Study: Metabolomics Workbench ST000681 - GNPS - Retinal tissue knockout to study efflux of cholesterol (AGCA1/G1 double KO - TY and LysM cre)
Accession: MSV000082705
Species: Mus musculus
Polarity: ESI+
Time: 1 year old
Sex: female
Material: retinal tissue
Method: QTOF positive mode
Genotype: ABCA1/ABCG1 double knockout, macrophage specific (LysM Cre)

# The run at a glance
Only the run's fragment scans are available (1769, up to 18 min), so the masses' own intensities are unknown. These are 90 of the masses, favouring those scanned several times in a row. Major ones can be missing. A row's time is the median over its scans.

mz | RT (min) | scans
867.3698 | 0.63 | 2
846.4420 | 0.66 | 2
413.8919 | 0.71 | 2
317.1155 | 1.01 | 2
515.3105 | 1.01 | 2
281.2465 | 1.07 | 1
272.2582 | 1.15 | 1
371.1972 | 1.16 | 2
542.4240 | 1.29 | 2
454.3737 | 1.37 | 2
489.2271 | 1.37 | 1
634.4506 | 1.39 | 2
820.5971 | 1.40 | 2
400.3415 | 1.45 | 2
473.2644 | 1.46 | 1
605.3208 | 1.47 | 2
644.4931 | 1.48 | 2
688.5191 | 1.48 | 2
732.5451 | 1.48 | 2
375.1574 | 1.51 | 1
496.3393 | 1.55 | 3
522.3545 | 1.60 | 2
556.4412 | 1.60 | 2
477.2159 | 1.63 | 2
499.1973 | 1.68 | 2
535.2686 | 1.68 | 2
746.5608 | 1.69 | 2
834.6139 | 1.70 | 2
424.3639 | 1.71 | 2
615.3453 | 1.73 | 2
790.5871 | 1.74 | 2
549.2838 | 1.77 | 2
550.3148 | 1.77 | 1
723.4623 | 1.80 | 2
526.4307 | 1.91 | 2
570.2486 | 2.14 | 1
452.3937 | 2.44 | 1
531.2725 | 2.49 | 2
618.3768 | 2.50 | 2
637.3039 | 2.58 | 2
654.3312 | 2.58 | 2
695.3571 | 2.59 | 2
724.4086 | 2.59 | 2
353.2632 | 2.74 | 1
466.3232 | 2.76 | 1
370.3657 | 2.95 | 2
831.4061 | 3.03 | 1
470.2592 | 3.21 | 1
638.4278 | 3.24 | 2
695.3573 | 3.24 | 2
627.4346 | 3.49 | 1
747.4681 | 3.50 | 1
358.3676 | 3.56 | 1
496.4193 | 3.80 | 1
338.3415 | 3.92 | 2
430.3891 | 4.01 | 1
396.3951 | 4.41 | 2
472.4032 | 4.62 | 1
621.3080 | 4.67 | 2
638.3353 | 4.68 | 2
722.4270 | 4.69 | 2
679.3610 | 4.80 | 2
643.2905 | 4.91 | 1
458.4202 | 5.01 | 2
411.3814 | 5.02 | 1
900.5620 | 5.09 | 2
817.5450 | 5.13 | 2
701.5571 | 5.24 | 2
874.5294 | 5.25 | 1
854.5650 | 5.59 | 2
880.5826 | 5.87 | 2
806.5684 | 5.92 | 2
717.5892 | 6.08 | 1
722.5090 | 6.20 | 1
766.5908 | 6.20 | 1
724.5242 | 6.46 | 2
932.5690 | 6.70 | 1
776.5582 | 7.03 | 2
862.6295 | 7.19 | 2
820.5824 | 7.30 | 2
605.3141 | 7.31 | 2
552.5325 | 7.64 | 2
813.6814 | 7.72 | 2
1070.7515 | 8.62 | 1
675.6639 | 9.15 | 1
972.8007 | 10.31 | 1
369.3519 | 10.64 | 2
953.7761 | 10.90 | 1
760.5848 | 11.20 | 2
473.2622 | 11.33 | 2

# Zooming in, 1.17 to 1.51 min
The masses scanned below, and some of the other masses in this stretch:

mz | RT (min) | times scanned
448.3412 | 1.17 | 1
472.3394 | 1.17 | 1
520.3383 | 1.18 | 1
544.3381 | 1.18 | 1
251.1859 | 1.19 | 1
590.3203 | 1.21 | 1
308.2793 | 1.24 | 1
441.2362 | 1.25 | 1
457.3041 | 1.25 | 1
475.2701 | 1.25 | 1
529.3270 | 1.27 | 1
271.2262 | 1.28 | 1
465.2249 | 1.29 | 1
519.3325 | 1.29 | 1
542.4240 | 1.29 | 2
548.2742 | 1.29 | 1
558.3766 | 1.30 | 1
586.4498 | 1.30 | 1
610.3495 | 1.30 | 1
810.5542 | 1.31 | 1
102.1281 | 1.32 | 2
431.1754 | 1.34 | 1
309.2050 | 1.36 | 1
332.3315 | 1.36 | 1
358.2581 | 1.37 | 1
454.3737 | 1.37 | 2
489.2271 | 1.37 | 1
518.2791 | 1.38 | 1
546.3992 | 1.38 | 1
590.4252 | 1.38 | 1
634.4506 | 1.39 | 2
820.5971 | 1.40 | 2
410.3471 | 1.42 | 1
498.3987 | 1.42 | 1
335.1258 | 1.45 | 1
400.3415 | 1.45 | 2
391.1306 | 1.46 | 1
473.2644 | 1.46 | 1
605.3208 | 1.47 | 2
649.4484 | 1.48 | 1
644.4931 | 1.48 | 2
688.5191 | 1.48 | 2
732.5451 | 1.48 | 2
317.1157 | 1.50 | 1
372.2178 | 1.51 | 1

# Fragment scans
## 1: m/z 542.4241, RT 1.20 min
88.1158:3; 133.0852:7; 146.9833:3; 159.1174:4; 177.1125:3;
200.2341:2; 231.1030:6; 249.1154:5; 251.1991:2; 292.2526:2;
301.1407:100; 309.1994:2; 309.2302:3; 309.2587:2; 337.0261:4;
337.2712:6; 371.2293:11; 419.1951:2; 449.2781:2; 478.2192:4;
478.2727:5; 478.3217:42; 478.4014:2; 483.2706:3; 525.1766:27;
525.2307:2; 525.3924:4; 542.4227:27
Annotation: Tentative composition C27H60NO9+. The call may need more than this one scan. Some main peaks are unassigned, so the spectrum may be mixed.

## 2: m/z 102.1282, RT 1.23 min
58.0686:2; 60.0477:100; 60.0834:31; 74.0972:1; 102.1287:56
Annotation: Tentative composition C6H16N+. Some main peaks are unassigned, so the spectrum may be mixed.

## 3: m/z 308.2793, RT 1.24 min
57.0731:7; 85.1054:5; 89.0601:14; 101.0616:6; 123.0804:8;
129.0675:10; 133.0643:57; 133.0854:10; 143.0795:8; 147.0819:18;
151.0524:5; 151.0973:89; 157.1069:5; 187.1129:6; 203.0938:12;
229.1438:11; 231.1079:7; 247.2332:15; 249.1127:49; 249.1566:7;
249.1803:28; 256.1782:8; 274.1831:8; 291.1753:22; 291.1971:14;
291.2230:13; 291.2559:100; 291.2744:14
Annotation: Tentative composition C16H38NO4+.

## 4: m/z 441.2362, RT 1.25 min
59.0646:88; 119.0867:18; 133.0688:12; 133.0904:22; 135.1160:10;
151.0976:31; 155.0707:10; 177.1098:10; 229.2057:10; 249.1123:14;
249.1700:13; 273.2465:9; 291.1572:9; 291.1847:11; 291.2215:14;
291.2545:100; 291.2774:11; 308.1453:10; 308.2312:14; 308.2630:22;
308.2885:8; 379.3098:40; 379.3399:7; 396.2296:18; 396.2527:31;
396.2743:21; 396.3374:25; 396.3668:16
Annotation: Fragments with one fitting formula: 119.0867 C9H11+. No formula scored well. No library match.

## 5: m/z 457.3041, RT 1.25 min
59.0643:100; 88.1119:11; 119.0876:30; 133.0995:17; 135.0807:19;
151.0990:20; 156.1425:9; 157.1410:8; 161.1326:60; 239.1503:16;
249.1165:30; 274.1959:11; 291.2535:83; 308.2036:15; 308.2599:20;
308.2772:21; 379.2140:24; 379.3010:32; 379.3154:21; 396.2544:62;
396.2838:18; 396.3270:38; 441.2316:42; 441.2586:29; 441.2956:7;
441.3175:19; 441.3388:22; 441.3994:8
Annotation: Fragments with one fitting formula: 161.1326 C12H17+, 88.1119 C5H14N+. No formula scored well. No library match.

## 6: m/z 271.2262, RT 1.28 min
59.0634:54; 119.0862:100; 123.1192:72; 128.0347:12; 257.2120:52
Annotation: No formula scored well. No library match.

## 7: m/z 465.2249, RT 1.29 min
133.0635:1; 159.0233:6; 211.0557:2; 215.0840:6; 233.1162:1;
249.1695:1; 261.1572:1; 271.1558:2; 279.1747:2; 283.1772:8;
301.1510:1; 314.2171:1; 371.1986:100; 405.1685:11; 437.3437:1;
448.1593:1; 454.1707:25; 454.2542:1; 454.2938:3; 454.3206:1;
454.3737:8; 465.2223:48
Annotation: Tentative composition C26H34NaO6+. Another ion of the same compound would help confirm this. (p = 0.68).
Fragment ions: 465.2223 = C26H34NaO6+ precursor; 405.1685 = C23H26NaO5+ (loss of C3H8O); 371.1986 = C24H28NaO2+ (loss of C2H6O4)

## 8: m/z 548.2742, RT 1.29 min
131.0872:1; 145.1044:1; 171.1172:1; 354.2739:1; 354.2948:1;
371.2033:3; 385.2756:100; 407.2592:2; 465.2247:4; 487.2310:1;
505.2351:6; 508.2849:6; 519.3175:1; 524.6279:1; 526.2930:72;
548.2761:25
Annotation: A weak lead: LPE 22:6, C27H44NO7P, [M+Na]+. Another ion of the same compound would help confirm this. (p = 0.68).
Fragment ions: 548.2761 = C27H44NNaO7P+ precursor; 505.2351 = C25H39NaO7P+ (loss of C2H5N); 385.2756 = C25H37O3+

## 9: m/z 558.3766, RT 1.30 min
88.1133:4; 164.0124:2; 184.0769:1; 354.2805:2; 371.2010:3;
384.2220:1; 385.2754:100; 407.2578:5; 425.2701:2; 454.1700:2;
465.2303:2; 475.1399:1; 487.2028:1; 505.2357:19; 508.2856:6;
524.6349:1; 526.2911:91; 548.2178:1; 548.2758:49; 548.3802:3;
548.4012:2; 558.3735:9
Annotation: Tentative composition C33H52NO6+. Some main peaks are unassigned, so the spectrum may be mixed.

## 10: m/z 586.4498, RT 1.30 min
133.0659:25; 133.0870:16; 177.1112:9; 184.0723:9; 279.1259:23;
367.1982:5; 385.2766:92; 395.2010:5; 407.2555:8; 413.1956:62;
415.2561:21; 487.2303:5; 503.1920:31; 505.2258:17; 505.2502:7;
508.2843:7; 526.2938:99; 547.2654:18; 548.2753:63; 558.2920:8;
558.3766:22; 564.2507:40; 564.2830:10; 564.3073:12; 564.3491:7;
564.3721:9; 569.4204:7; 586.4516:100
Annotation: Tentative composition C29H64NO10+. This scan alone may not settle the call. Some main peaks are unassigned, so the spectrum may be mixed.

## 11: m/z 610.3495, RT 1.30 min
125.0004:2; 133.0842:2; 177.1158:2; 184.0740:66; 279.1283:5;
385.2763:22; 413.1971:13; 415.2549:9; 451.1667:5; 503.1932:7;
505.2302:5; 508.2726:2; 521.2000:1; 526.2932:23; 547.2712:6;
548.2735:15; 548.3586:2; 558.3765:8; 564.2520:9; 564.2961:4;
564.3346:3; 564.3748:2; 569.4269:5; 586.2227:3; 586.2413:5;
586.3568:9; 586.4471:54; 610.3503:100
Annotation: phosphatidylcholine; PC 24:6; C32H52NO8P; [M+H]+.
Fragment ions: 610.3503 = C32H53NO8P+ precursor; 526.2932 = C27H45NO7P+ (loss of C5H8O); 413.1971 = C20H32NO6P+•; 385.2763 = C25H37O3+; 184.0740 = C5H15NO4P+

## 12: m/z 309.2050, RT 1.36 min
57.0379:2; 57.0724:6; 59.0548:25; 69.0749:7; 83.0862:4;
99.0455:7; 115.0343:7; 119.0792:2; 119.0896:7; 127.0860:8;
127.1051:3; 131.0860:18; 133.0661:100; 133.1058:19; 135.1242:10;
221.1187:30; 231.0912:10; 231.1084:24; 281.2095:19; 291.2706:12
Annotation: Tentative composition C18H29O4+. (p = 0.79).
Fragment ions: 221.1187 = C13H17O3+ (loss of C5H12O); 133.0661 = C9H9O+; 131.0860 = C10H11+; 83.0862 = C6H11+

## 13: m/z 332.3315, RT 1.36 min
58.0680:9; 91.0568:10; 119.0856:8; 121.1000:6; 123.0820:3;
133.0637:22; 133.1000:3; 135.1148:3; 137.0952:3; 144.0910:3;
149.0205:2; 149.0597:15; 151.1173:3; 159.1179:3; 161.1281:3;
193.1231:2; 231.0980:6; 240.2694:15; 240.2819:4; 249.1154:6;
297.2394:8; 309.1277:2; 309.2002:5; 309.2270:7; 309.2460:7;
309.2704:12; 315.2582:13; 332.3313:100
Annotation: Tentative composition C23H42N+.

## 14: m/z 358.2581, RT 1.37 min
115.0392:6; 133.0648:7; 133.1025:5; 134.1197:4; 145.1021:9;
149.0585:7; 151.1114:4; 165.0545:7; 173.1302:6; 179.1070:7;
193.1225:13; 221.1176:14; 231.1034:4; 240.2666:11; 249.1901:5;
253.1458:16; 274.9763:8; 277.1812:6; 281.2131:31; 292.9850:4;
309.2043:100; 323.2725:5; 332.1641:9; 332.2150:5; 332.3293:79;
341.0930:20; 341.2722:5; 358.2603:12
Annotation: Fragments with one fitting formula: 145.1021 C11H13+, 133.1025 C10H13+, 115.0392 C5H7O3+. No formula scored well. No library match.

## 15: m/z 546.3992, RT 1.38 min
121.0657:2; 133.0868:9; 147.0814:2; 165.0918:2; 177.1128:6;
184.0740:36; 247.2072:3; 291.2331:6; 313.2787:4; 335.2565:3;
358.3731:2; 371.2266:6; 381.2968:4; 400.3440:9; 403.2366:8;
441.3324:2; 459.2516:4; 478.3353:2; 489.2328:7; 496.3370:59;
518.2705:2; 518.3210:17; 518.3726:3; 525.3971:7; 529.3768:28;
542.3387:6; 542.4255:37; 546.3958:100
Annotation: Neutral losses: NH3 to 529.3768, C6H10O4 to 400.3440. Fragments with one fitting formula: 133.0868 C6H13O3+. No formula scored well. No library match.

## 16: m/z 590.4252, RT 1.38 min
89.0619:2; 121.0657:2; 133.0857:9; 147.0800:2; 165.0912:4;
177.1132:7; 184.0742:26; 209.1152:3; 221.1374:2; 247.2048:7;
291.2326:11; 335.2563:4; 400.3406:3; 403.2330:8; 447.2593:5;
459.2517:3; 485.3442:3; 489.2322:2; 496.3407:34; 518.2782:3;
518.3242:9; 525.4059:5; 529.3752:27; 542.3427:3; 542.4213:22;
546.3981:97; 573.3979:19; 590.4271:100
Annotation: Ion C31H60NO9+, likely [M+NH4]+ of C31H56O9; structure open.

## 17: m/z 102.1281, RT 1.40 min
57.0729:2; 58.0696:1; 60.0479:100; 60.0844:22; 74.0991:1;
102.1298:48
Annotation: Tentative composition C6H16N+. Some main peaks are unassigned, so the spectrum may be mixed.

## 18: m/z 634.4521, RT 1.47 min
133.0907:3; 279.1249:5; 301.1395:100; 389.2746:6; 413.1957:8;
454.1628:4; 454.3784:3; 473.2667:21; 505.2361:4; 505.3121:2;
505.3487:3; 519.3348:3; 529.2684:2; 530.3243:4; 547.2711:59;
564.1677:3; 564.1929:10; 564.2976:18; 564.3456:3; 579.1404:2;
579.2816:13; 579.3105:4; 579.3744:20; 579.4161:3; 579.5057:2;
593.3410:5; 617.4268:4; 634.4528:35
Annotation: Tentative composition C33H64NO10+. This scan alone may not settle the call.

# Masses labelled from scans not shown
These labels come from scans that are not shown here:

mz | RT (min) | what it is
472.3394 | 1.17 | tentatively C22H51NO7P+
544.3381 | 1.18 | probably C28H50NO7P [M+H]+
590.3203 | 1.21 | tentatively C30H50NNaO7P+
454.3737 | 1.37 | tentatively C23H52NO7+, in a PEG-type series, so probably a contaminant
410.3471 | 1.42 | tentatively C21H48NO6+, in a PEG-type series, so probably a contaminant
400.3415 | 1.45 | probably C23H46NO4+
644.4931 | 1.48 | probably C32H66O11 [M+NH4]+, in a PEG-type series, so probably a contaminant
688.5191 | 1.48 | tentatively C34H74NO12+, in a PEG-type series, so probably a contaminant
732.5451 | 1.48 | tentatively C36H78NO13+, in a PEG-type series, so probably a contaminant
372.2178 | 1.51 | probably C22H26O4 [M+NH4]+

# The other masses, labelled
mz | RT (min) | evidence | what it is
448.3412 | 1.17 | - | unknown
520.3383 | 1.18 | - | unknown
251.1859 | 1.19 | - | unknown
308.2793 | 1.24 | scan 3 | tentatively C16H38NO4+
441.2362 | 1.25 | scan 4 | unknown
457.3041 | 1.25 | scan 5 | unknown
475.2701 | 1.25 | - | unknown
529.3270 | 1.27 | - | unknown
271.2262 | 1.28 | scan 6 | unknown
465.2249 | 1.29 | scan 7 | tentatively C26H34NaO6+
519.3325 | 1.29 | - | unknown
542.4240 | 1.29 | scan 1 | tentatively C27H60NO9+ (the spectrum may be mixed), in a PEG-type series, so probably a contaminant
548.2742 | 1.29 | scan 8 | tentatively LPE 22:6, C27H44NO7P [M+Na]+
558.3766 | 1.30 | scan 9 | tentatively C33H52NO6+ (the spectrum may be mixed)
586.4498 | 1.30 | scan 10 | tentatively C29H64NO10+ (the spectrum may be mixed), in a PEG-type series, so probably a contaminant
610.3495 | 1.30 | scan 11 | PC 24:6, C32H52NO8P [M+H]+
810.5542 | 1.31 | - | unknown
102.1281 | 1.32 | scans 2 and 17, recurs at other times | tentatively C6H16N+ (the spectrum may be mixed) (perhaps background, or a peak's tail)
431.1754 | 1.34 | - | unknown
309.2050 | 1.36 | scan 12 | tentatively C18H29O4+
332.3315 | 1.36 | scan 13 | tentatively C23H42N+
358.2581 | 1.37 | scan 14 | unknown
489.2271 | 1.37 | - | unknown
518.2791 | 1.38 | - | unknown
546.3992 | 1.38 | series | likely an ethoxylated polymer, one of a series with steps of C2H4O
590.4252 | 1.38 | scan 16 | probably C31H56O9 [M+NH4]+, in a PEG-type series, so probably a contaminant
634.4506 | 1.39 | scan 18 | tentatively C33H64NO10+, in a PEG-type series, so probably a contaminant
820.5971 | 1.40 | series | likely an ethoxylated polymer, one of a series with steps of C2H4O
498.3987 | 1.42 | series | likely an ethoxylated polymer, one of a series with steps of C2H4O
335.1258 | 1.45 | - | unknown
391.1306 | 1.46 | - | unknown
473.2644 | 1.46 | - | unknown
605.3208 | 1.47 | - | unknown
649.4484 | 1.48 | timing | probably [M+Na]+ of the molecule that gives 644.4931 (C32H66O11), in a PEG-type series, so probably a contaminant
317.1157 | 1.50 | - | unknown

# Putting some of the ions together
- At 1.48 min, 2 masses probably come from one molecule, C32H66O11, in a PEG-type series, so probably a contaminant: 644.4931 [M+NH4]+ and 649.4484 [M+Na]+.